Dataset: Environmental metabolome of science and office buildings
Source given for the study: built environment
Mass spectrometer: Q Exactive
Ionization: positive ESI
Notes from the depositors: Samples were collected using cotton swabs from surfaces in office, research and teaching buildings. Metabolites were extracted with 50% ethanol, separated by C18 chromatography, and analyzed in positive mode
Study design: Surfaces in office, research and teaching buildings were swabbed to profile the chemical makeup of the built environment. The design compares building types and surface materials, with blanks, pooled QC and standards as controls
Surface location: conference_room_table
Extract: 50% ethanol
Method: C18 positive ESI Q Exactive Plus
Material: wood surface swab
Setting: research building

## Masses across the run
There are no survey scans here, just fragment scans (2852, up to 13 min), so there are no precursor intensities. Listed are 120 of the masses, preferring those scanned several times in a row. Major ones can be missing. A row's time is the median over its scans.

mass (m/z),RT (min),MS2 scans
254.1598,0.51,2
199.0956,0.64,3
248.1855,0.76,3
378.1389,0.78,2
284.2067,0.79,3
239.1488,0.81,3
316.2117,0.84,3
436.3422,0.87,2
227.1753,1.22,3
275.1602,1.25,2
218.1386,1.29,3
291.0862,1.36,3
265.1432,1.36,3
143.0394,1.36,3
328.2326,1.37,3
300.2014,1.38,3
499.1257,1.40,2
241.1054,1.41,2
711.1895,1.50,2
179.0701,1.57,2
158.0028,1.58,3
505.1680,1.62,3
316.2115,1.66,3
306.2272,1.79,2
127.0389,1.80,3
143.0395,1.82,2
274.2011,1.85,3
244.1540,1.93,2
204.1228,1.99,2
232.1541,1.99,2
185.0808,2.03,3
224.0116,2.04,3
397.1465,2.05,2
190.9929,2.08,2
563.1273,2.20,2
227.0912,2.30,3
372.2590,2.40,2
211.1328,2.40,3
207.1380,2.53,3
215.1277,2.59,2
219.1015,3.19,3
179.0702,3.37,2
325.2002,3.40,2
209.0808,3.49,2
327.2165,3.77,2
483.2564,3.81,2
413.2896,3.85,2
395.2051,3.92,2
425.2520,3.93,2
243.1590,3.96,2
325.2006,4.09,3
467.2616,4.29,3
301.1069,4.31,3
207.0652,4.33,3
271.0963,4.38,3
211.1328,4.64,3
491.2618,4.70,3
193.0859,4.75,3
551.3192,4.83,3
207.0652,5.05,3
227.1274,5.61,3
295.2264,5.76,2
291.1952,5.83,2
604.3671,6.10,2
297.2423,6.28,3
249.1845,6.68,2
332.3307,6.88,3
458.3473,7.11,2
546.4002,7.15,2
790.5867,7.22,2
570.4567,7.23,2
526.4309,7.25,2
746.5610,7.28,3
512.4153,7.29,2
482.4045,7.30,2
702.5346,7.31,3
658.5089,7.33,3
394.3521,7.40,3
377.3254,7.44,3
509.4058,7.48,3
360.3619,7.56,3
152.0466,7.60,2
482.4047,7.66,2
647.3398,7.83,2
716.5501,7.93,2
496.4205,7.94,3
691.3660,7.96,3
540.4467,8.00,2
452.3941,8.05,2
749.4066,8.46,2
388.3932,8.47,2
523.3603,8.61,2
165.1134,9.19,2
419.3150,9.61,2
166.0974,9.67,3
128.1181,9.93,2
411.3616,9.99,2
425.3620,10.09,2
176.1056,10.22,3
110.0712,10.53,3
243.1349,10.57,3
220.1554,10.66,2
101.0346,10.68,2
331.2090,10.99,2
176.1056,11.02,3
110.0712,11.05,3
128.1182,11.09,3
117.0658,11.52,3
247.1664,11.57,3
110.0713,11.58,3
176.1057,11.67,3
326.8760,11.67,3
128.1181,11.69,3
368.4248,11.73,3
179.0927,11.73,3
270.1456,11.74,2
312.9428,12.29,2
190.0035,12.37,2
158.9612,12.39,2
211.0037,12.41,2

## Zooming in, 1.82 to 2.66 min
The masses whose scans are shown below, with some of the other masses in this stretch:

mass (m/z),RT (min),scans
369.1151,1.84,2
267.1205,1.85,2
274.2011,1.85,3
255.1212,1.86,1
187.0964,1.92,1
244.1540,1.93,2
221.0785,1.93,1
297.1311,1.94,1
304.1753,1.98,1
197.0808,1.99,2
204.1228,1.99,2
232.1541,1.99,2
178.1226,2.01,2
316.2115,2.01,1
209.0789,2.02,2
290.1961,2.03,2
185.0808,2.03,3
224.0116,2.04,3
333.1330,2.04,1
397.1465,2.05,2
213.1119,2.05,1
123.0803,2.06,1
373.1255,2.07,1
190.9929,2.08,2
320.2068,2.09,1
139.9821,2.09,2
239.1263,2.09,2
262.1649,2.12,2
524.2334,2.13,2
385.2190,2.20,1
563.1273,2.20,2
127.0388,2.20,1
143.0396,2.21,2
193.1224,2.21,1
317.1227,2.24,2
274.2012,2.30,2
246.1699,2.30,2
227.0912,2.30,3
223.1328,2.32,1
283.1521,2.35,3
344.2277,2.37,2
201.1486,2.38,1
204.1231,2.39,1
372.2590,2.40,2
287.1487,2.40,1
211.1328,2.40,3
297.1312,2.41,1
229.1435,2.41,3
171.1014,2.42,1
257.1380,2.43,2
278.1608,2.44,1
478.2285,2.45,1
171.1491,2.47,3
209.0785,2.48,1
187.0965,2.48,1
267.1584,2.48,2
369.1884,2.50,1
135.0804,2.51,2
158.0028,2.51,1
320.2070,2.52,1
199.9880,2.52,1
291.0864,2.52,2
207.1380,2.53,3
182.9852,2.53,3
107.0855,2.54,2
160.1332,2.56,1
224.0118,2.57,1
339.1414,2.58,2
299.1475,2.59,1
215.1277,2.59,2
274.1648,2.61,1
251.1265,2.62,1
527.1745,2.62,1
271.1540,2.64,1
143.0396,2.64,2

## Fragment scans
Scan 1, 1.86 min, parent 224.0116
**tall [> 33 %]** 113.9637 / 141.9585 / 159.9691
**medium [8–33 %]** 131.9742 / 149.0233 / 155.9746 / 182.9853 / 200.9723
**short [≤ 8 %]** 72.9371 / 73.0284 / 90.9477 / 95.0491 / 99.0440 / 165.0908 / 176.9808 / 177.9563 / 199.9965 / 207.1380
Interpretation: Reads as iron adduct ion (FeC7H10N3O2+).

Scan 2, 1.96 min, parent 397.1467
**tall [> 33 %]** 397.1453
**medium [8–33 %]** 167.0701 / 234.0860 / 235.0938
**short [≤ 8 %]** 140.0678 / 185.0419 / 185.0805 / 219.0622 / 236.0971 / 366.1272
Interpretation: Tentatively Dihydrosyringin, COc1cc(CCCO)cc(OC)c1OC1OC(CO)C(O)C(O)C1O or a related isomer (C17H26O9, [M+Na]+).
Ranked candidates for C17H26O9 [M+Na]+:
  Dihydrosyringin, COc1cc(CCCO)cc(OC)c1OC1OC(CO)C(O)C(O)C1O: 0.41
  other: 0.59
Peaks:
  m/z 167.0701 C9H11O3+
  m/z 185.0419 C6H10NaO5+
  m/z 185.0805 C9H13O4+
  m/z 219.0622 C10H12NaO4+
  m/z 234.0860 C11H15NaO4+•
  m/z 235.0938 C11H16NaO4+
  m/z 397.1453 precursor

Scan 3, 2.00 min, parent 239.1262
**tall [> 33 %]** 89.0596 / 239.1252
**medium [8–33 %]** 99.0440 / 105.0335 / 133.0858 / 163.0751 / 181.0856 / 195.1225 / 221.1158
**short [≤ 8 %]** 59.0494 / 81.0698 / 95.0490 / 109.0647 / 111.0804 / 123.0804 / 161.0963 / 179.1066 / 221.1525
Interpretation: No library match. Formula: undetermined. Precursor loses H2O to 221.1158. Low-mass fragments fit 133.0858 C6H13O3+, 123.0804 C8H11O+, 111.0804 C7H11O+, 109.0647 C7H9O+, 99.0440 C5H7O2+, 95.0490 C6H7O+, 89.0596 C4H9O2+, 81.0698 C6H9+, 59.0494 C3H7O+.

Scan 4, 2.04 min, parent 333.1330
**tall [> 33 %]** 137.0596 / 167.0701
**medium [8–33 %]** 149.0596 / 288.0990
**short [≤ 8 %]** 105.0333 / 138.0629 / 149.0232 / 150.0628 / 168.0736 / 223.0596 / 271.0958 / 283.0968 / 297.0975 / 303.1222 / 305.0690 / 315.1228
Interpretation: Ion formula C18H21O6+; adduct and structure open.
Peaks:
  m/z 137.0596 C8H9O2+
  m/z 149.0232 C8H5O3+
  m/z 149.0596 C9H9O2+
  m/z 167.0701 C9H11O3+

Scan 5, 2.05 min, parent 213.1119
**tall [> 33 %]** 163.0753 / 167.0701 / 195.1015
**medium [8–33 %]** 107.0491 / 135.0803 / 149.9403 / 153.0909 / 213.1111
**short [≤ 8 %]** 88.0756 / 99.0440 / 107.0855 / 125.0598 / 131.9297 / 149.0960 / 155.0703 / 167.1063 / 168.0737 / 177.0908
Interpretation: Ion formula C11H17O4+; adduct and structure open.
Peaks:
  m/z 99.0440 C5H7O2+
  m/z 107.0491 C7H7O+
  m/z 107.0855 C8H11+
  m/z 125.0598 C7H9O2+ (C4H8O2 lost)
  m/z 135.0803 C9H11O+ (C2H6O3 lost)
  m/z 149.0960 C10H13O+ (CH2O2 + H2O lost)
  m/z 153.0909 C9H13O2+ (C2H4O2 lost)
  m/z 155.0703 C8H11O3+ (C3H6O lost)
  m/z 163.0753 C10H11O2+
  m/z 167.0701 C9H11O3+ (C2H6O lost)
  m/z 177.0908 C11H13O2+ (2 H2O lost)
  m/z 195.1015 C11H15O3+ (H2O lost)
  m/z 213.1111 precursor

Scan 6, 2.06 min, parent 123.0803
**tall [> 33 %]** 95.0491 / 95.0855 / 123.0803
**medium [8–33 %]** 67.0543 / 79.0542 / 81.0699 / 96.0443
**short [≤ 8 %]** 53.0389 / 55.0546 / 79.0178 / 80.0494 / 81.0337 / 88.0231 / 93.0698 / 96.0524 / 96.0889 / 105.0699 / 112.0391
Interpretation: Ion formula C8H11O+; adduct and structure open.
Peaks:
  m/z 53.0389 C4H5+ (C4H6O lost)
  m/z 55.0546 C4H7+ (C4H4O lost)
  m/z 67.0543 C5H7+ (C3H4O lost)
  m/z 79.0178 C5H3O+ (C3H8 lost)
  m/z 79.0542 C6H7+ (C2H4O lost)
  m/z 81.0337 C5H5O+ (C3H6 lost)
  m/z 81.0699 C6H9+ (C2H2O lost)
  m/z 93.0698 C7H9+ (CH2O lost)
  m/z 95.0491 C6H7O+ (C2H4 lost)
  m/z 95.0855 C7H11+ (CO lost)
  m/z 105.0699 C8H9+ (H2O lost)
  m/z 123.0803 precursor

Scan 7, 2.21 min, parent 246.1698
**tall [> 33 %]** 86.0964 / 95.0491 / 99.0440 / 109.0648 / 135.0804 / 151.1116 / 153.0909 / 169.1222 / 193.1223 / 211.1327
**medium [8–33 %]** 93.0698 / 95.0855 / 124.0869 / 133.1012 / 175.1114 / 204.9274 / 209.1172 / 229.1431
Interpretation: Ion formula C12H24NO4+; adduct and structure open.
Peaks:
  m/z 93.0698 C7H9+
  m/z 95.0491 C6H7O+
  m/z 95.0855 C7H11+
  m/z 99.0440 C5H7O2+
  m/z 109.0648 C7H9O+
  m/z 133.1012 C10H13+
  m/z 135.0804 C9H11O+
  m/z 151.1116 C10H15O+
  m/z 153.0909 C9H13O2+
  m/z 169.1222 C10H17O2+ (C2H7NO2 lost)
  m/z 175.1114 C12H15O+
  m/z 193.1223 C12H17O2+ (2 H2O + NH3 lost)
  m/z 211.1327 C12H19O3+ (H2O + NH3 lost)
  m/z 229.1431 C12H21O4+ (NH3 lost)

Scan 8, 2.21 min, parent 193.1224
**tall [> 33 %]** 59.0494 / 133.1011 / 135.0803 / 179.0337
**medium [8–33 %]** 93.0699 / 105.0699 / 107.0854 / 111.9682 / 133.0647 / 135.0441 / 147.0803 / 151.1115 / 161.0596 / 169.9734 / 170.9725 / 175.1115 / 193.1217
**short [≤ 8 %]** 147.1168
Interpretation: Ion formula C12H17O2+; adduct and structure open.
Peaks:
  m/z 59.0494 C3H7O+
  m/z 93.0699 C7H9+
  m/z 105.0699 C8H9+ (C4H8O2 lost)
  m/z 107.0854 C8H11+ (C4H6O2 lost)
  m/z 133.0647 C9H9O+ (C3H8O lost)
  m/z 133.1011 C10H13+ (C2H4O2 lost)
  m/z 135.0441 C8H7O2+ (C4H10 lost)
  m/z 135.0803 C9H11O+ (C3H6O lost)
  m/z 147.0803 C10H11O+ (C2H6O lost)
  m/z 147.1168 C11H15+ (CH2O2 lost)
  m/z 151.1115 C10H15O+ (C2H2O lost)
  m/z 175.1115 C12H15O+ (H2O lost)
  m/z 193.1217 precursor

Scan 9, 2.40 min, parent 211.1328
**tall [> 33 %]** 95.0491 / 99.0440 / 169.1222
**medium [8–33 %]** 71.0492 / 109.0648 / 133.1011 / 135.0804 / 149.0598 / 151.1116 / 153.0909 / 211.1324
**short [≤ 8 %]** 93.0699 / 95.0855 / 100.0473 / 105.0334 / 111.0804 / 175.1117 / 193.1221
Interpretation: Ion formula C12H19O3+; adduct and structure open.
Peaks:
  m/z 71.0492 C4H7O+
  m/z 93.0699 C7H9+
  m/z 95.0491 C6H7O+
  m/z 95.0855 C7H11+
  m/z 99.0440 C5H7O2+
  m/z 105.0334 C7H5O+
  m/z 109.0648 C7H9O+
  m/z 133.1011 C10H13+ (C2H6O3 lost)
  m/z 135.0804 C9H11O+ (C3H8O2 lost)
  m/z 149.0598 C9H9O2+
  m/z 151.1116 C10H15O+ (C2H4O2 lost)
  m/z 153.0909 C9H13O2+ (C3H6O lost)
  m/z 169.1222 C10H17O2+ (C2H2O lost)
  m/z 175.1117 C12H15O+ (2 H2O lost)
  m/z 193.1221 C12H17O2+ (H2O lost)
  m/z 211.1324 precursor

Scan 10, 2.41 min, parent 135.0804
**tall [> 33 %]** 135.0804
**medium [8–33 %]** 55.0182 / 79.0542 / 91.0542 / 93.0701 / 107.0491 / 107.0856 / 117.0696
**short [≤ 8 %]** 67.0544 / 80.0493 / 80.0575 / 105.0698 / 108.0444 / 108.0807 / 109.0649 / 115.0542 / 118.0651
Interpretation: Ion formula C9H11O+; adduct and structure open.
Peaks:
  m/z 55.0182 C3H3O+ (C6H8 lost)
  m/z 79.0542 C6H7+ (C3H4O lost)
  m/z 91.0542 C7H7+ (C2H4O lost)
  m/z 93.0701 C7H9+ (C2H2O lost)
  m/z 105.0698 C8H9+ (CH2O lost)
  m/z 107.0491 C7H7O+ (C2H4 lost)
  m/z 107.0856 C8H11+ (CO lost)
  m/z 109.0649 C7H9O+ (C2H2 lost)
  m/z 117.0696 C9H9+ (H2O lost)
  m/z 135.0804 precursor

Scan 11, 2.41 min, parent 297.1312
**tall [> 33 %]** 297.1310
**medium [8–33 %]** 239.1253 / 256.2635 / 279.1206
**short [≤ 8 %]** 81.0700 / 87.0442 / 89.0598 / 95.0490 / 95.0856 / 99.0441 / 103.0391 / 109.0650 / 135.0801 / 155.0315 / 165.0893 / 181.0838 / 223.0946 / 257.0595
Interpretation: Ion formula C13H22NaO6+; adduct and structure open. Another ion of the same compound would help confirm this.
Peaks:
  m/z 81.0700 C6H9+
  m/z 87.0442 C4H7O2+
  m/z 89.0598 C4H9O2+
  m/z 95.0490 C6H7O+
  m/z 95.0856 C7H11+
  m/z 99.0441 C5H7O2+
  m/z 103.0391 C4H7O3+
  m/z 109.0650 C7H9O+
  m/z 135.0801 C9H11O+
  m/z 155.0315 C5H8NaO4+
  m/z 165.0893 C8H14NaO2+
  m/z 181.0838 C8H14NaO3+
  m/z 223.0946 C10H16NaO4+ (C3H6O2 lost)
  m/z 239.1253 C11H20NaO4+ (C2H2O2 lost)
  m/z 279.1206 C13H20NaO5+ (H2O lost)
  m/z 297.1310 precursor

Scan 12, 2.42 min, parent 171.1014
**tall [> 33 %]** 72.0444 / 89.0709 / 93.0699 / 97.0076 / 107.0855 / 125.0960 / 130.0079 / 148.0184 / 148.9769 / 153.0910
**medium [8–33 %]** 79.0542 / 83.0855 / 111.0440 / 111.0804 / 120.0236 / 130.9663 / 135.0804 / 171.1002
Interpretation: Likely formula C9H14O3 ([M+H]+, ion C9H15O3+).

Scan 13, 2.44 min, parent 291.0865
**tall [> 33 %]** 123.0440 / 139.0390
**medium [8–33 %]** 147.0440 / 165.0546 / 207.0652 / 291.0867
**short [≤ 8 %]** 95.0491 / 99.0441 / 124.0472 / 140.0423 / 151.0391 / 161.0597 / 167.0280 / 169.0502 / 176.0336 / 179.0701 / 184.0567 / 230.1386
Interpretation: Level 2: epicatechin | C15H14O6 | [M+H]+ | Oc1cc(O)c2c(c1)OC(c1ccc(O)c(O)c1)C(O)C2 Ambiguous: 3`,4,4`,5,7-Pentahydroxyflavan (Oc1cc(O)c2c(c1)OC(c1ccc(O)c(O)c1)CC2O) fits too.
Peaks:
  m/z 95.0491 C6H7O+
  m/z 123.0440 C7H7O2+
  m/z 139.0390 C7H7O3+
  m/z 147.0440 C9H7O2+
  m/z 151.0391 C8H7O3+
  m/z 161.0597 C10H9O2+
  m/z 165.0546 C9H9O3+
  m/z 169.0502 C8H9O4+
  m/z 179.0701 C10H11O3+
  m/z 207.0652 C11H11O4+ (C4H4O2 lost)
  m/z 291.0867 precursor

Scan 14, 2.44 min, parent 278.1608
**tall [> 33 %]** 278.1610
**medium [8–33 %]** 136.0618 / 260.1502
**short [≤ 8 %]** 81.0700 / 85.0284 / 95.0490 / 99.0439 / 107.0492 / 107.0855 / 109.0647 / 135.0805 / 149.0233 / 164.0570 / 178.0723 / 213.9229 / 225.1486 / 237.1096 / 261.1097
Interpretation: Ion formula probably C12H24NO6+. This scan alone may not settle the call.

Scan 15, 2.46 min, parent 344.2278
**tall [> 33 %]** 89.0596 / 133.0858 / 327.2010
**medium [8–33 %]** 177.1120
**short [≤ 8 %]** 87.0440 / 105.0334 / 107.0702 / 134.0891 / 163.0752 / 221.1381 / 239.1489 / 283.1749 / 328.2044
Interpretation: C14H30O8, seen as [M+NH4]+; assigned to heptaethylene glycol, OCCOCCOCCOCCOCCOCCOCCO.
Ranked candidates for C14H30O8 [M+NH4]+:
  heptaethylene glycol, OCCOCCOCCOCCOCCOCCOCCO: 0.96
  other: 0.04
Peaks:
  m/z 89.0596 C4H9O2+
  m/z 133.0858 C6H13O3+
  m/z 177.1120 C8H17O4+
  m/z 327.2010 C14H31O8+ (NH3 lost)

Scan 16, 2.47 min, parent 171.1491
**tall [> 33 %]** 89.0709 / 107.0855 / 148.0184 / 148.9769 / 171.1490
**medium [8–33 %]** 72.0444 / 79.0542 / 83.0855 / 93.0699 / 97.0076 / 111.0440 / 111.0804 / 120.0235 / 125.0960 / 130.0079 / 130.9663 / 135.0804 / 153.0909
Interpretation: Ion formula probably C9H19N2O+. This scan alone may not settle the call.

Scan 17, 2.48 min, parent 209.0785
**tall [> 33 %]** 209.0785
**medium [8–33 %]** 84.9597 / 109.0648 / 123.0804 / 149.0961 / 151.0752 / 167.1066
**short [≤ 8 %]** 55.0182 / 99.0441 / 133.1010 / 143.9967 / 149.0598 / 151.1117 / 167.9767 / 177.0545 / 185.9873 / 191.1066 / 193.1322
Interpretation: Ion formula C9H14NaO4+; adduct and structure open. Another ion of the same compound would help confirm this.

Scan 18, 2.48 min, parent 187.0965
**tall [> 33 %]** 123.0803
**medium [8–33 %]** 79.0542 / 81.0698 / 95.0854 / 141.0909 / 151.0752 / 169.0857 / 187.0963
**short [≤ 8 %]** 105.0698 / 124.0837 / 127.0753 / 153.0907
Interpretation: Likely formula C9H14O4 ([M+H]+, ion C9H15O4+).
Peaks:
  m/z 79.0542 C6H7+
  m/z 81.0698 C6H9+
  m/z 95.0854 C7H11+ (C2H4O4 lost)
  m/z 105.0698 C8H9+
  m/z 123.0803 C8H11O+ (CH2O2 + H2O lost)
  m/z 141.0909 C8H13O2+ (CH2O2 lost)
  m/z 151.0752 C9H11O2+ (2 H2O lost)
  m/z 169.0857 C9H13O3+ (H2O lost)
  m/z 187.0963 precursor

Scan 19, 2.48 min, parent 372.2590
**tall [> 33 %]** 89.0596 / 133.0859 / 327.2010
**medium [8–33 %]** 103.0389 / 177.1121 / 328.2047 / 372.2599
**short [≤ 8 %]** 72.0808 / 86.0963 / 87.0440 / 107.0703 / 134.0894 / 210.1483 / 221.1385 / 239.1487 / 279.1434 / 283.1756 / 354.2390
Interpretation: Likely formula C16H34O8 ([M+NH4]+, ion C16H38NO8+).
Peaks:
  m/z 89.0596 C4H9O2+
  m/z 103.0389 C4H7O3+
  m/z 133.0859 C6H13O3+
  m/z 177.1121 C8H17O4+
  m/z 239.1487 C10H23O6+
  m/z 327.2010 C14H31O8+ (C2H7N lost)
  m/z 372.2599 precursor

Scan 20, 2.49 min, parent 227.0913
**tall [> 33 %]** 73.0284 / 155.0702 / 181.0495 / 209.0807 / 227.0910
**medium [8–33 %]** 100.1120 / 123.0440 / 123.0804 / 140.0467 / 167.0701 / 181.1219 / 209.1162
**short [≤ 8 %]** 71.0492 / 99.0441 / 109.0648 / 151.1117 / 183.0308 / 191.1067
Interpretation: Likely formula C11H14O5 ([M+H]+, ion C11H15O5+).
Ranked candidates for C11H14O5 [M+H]+:
  COc1cc(C(=O)CCO)cc(OC)c1O: 0.44
  COc1cc(C(=O)CCO)cc(CO)c1O: 0.03
  other: 0.53
Peaks:
  m/z 71.0492 C4H7O+
  m/z 73.0284 C3H5O2+
  m/z 99.0441 C5H7O2+
  m/z 109.0648 C7H9O+
  m/z 123.0440 C7H7O2+
  m/z 123.0804 C8H11O+
  m/z 140.0467 C7H8O3+•
  m/z 155.0702 C8H11O3+ (C3H4O2 lost)
  m/z 167.0701 C9H11O3+ (C2H4O2 lost)
  m/z 181.0495 C9H9O4+ (C2H6O lost)
  m/z 209.0807 C11H13O4+ (H2O lost)
  m/z 227.0910 precursor

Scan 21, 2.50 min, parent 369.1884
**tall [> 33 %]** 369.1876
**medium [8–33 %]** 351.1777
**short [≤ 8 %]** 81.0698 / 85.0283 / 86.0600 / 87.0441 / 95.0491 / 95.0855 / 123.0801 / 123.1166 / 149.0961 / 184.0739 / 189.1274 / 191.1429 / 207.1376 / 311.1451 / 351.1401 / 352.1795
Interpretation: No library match. Formula: undetermined. Precursor loses H2O to 351.1777. Low-mass fragments fit 149.0961 C10H13O+, 123.1166 C9H15+, 123.0801 C8H11O+, 95.0855 C7H11+, 95.0491 C6H7O+, 87.0441 C4H7O2+, 86.0600 C4H8NO+, 85.0283 C4H5O2+, 81.0698 C6H9+.

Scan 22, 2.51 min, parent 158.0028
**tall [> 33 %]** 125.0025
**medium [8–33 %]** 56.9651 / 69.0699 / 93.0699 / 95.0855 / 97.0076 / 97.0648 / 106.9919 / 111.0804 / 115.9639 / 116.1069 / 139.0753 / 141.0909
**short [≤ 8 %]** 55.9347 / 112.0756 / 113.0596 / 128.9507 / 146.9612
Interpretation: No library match. Formula: undetermined.

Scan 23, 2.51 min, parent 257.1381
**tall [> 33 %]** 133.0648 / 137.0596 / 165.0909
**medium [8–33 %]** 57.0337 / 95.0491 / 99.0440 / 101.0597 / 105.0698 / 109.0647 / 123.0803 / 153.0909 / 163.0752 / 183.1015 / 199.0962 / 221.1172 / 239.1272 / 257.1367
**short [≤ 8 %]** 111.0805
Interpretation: Ion formula C13H21O5+; adduct and structure open.
Peaks:
  m/z 57.0337 C3H5O+
  m/z 95.0491 C6H7O+
  m/z 99.0440 C5H7O2+
  m/z 101.0597 C5H9O2+
  m/z 105.0698 C8H9+
  m/z 109.0647 C7H9O+
  m/z 111.0805 C7H11O+
  m/z 123.0803 C8H11O+
  m/z 133.0648 C9H9O+
  m/z 137.0596 C8H9O2+
  m/z 153.0909 C9H13O2+
  m/z 163.0752 C10H11O2+
  m/z 165.0909 C10H13O2+ (C3H8O3 lost)
  m/z 183.1015 C10H15O3+ (C3H6O2 lost)
  m/z 199.0962 C10H15O4+ (C3H6O lost)
  m/z 221.1172 C13H17O3+ (2 H2O lost)
  m/z 239.1272 C13H19O4+ (H2O lost)
  m/z 257.1367 precursor

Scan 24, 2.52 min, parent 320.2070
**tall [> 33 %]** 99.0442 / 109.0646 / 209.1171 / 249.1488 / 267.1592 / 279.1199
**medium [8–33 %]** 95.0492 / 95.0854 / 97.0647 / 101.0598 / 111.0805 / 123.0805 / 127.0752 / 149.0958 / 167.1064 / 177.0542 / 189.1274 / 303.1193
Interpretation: Likely formula C15H26O6 ([M+NH4]+, ion C15H30NO6+).
Peaks:
  m/z 95.0492 C6H7O+
  m/z 95.0854 C7H11+
  m/z 97.0647 C6H9O+
  m/z 99.0442 C5H7O2+
  m/z 101.0598 C5H9O2+
  m/z 109.0646 C7H9O+
  m/z 111.0805 C7H11O+
  m/z 123.0805 C8H11O+
  m/z 127.0752 C7H11O2+
  m/z 149.0958 C10H13O+
  m/z 167.1064 C10H15O2+
  m/z 189.1274 C13H17O+
  m/z 209.1171 C12H17O3+
  m/z 249.1488 C15H21O3+
  m/z 267.1592 C15H23O4+ (2 H2O + NH3 lost)

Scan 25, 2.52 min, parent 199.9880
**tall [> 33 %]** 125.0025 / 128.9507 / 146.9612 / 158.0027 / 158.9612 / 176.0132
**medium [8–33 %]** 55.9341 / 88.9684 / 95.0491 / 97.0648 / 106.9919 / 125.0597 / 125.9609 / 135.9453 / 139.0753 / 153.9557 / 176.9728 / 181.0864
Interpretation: Reads as iron adduct ion (FeC5H8N2O3+).

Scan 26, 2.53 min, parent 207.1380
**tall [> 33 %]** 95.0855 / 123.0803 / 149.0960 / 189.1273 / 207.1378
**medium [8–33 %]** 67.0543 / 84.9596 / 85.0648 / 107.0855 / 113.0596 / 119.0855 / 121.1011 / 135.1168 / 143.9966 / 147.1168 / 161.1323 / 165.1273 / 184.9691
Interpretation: Ion formula C13H19O2+; adduct and structure open.
Peaks:
  m/z 67.0543 C5H7+
  m/z 85.0648 C5H9O+
  m/z 95.0855 C7H11+
  m/z 107.0855 C8H11+
  m/z 113.0596 C6H9O2+ (C7H10 lost)
  m/z 119.0855 C9H11+ (C4H8O2 lost)
  m/z 121.1011 C9H13+ (C4H6O2 lost)
  m/z 123.0803 C8H11O+ (C5H8O lost)
  m/z 135.1168 C10H15+ (C3H4O2 lost)
  m/z 147.1168 C11H15+ (C2H4O2 lost)
  m/z 149.0960 C10H13O+ (C3H6O lost)
  m/z 161.1323 C12H17+ (CH2O2 lost)
  m/z 165.1273 C11H17O+ (C2H2O lost)
  m/z 189.1273 C13H17O+ (H2O lost)
  m/z 207.1378 precursor

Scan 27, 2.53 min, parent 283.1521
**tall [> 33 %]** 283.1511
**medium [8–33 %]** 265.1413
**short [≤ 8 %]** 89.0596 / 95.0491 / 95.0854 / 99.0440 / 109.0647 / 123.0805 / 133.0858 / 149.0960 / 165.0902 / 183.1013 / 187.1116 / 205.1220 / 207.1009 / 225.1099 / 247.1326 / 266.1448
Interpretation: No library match. Formula candidates: C13H24NaO5+, score 0.32. Precursor loses H2O to 265.1413. Low-mass fragments fit 99.0440 C5H7O2+, 89.0596 C4H9O2+.

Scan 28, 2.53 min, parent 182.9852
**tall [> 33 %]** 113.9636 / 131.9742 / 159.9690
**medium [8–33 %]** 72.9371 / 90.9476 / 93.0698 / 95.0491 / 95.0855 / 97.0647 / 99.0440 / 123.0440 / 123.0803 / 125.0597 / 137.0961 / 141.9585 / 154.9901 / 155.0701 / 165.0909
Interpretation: Reads as iron adduct ion (FeC5H7N2O2+). This scan alone may not settle the call.

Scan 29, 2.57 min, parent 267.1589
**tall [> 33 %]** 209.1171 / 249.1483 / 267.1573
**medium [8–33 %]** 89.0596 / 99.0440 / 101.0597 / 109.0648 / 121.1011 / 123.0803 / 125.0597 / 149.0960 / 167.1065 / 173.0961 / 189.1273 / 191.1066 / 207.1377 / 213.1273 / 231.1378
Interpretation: Ion formula C15H23O4+; adduct and structure open.
Peaks:
  m/z 99.0440 C5H7O2+
  m/z 101.0597 C5H9O2+
  m/z 109.0648 C7H9O+
  m/z 121.1011 C9H13+
  m/z 123.0803 C8H11O+
  m/z 125.0597 C7H9O2+
  m/z 149.0960 C10H13O+
  m/z 167.1065 C10H15O2+
  m/z 173.0961 C12H13O+
  m/z 189.1273 C13H17O+ (C2H6O3 lost)
  m/z 191.1066 C12H15O2+ (C3H8O2 lost)
  m/z 207.1377 C13H19O2+ (C2H4O2 lost)
  m/z 209.1171 C12H17O3+ (C3H6O lost)
  m/z 213.1273 C15H17O+ (3 H2O lost)
  m/z 231.1378 C15H19O2+ (2 H2O lost)
  m/z 249.1483 C15H21O3+ (H2O lost)
  m/z 267.1573 precursor

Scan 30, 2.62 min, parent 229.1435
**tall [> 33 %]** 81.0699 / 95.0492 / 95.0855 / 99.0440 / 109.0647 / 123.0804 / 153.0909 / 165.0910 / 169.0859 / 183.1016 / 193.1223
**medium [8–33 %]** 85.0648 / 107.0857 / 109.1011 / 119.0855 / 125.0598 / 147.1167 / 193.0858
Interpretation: Likely formula C12H20O4 ([M+H]+, ion C12H21O4+).
Peaks:
  m/z 81.0699 C6H9+
  m/z 85.0648 C5H9O+
  m/z 95.0492 C6H7O+
  m/z 95.0855 C7H11+
  m/z 99.0440 C5H7O2+
  m/z 107.0857 C8H11+
  m/z 109.0647 C7H9O+
  m/z 109.1011 C8H13+
  m/z 119.0855 C9H11+
  m/z 123.0804 C8H11O+
  m/z 125.0598 C7H9O2+
  m/z 147.1167 C11H15+
  m/z 153.0909 C9H13O2+ (C3H8O2 lost)
  m/z 165.0910 C10H13O2+
  m/z 169.0859 C9H13O3+ (C3H8O lost)
  m/z 183.1016 C10H15O3+ (C2H6O lost)
  m/z 193.1223 C12H17O2+ (2 H2O lost)

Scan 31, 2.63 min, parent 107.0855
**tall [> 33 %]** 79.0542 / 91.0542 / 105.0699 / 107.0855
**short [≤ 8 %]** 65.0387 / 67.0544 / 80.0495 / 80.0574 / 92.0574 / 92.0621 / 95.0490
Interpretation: Ion formula C8H11+; adduct and structure open.
Peaks:
  m/z 65.0387 C5H5+ (C3H6 lost)
  m/z 67.0544 C5H7+ (C3H4 lost)
  m/z 79.0542 C6H7+ (C2H4 lost)
  m/z 91.0542 C7H7+ (CH4 lost)
  m/z 107.0855 precursor

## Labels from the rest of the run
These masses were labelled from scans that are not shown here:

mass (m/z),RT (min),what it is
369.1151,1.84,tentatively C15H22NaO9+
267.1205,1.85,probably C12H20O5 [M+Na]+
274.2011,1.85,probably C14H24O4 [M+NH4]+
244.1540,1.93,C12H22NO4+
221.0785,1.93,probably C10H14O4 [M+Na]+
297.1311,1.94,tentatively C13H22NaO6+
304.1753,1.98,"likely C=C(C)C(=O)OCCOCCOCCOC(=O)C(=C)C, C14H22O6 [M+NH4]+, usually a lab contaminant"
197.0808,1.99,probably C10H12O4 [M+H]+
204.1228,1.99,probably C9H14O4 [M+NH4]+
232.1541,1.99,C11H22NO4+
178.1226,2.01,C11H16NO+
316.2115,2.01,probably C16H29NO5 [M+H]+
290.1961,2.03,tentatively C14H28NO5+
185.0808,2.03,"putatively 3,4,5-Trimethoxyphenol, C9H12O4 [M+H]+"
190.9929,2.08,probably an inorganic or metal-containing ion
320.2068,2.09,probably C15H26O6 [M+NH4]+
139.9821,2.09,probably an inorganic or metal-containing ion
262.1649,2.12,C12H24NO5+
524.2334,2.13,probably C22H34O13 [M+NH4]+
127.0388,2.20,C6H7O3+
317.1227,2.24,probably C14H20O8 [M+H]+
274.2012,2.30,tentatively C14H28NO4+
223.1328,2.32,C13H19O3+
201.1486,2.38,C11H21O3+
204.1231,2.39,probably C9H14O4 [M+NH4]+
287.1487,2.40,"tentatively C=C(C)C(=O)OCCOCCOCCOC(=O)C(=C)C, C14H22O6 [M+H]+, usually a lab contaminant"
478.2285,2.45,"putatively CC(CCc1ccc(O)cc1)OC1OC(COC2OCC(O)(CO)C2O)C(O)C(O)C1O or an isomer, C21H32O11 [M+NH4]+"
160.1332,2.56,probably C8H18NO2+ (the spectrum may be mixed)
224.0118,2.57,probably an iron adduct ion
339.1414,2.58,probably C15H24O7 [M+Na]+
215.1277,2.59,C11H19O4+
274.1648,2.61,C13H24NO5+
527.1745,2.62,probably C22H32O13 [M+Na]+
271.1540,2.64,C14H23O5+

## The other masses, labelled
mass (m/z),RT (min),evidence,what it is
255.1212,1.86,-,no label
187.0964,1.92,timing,probably [M+H]+ of the molecule that gives 204.1228 (C9H14O4)
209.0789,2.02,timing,probably [M+Na]+ of the molecule that gives 204.1228 (C9H14O4)
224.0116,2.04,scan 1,probably an iron adduct ion
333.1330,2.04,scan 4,C18H21O6+
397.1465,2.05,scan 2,"tentatively Dihydrosyringin or an isomer, C17H26O9 [M+Na]+"
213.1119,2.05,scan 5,C11H17O4+
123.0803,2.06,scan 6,C8H11O+
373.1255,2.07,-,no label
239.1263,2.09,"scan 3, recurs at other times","no label (perhaps background, or a peak's tail)"
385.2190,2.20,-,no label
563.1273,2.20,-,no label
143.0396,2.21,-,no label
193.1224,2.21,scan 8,C12H17O2+
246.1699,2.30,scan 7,C12H24NO4+
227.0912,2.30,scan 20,probably C11H14O5 [M+H]+
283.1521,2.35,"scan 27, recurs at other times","no label (perhaps background, or a peak's tail)"
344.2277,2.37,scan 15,"heptaethylene glycol, C14H30O8 [M+NH4]+, usually a lab contaminant"
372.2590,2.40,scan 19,"probably C16H34O8 [M+NH4]+, in a PEG-type series, so probably a contaminant"
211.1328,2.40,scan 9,C12H19O3+
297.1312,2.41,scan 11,probably C13H22NaO6+
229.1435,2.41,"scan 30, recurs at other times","probably C12H20O4 [M+H]+ (perhaps background, or a peak's tail)"
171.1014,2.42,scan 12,probably C9H14O3 [M+H]+
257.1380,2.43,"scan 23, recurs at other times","C13H21O5+ (perhaps background, or a peak's tail)"
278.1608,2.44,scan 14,tentatively C12H24NO6+
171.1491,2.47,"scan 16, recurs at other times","tentatively C9H19N2O+ (perhaps background, or a peak's tail)"
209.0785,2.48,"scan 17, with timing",probably [M+Na]+ of the molecule that gives 187.0965 (C9H14O4)
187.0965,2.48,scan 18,probably C9H14O4 [M+H]+
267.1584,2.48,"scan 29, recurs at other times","C15H23O4+ (perhaps background, or a peak's tail)"
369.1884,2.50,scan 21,no label
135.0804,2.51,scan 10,C9H11O+
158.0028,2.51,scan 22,no label
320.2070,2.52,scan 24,probably C15H26O6 [M+NH4]+
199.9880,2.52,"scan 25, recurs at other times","probably an iron adduct ion (perhaps background, or a peak's tail)"
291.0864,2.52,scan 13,"putatively epicatechin or an isomer, C15H14O6 [M+H]+"
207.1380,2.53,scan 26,C13H19O2+
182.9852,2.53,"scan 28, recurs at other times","probably an iron adduct ion (perhaps background, or a peak's tail)"
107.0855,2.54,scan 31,C8H11+
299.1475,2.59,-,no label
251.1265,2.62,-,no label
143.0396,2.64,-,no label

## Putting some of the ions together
- At 1.99 min, 3 masses probably come from one molecule, C9H14O4: 204.1228 [M+NH4]+, 187.0964 [M+H]+ and 209.0789 [M+Na]+.
- At 2.48 min, 2 masses probably come from one molecule, C9H14O4: 187.0965 [M+H]+ and 209.0785 [M+Na]+.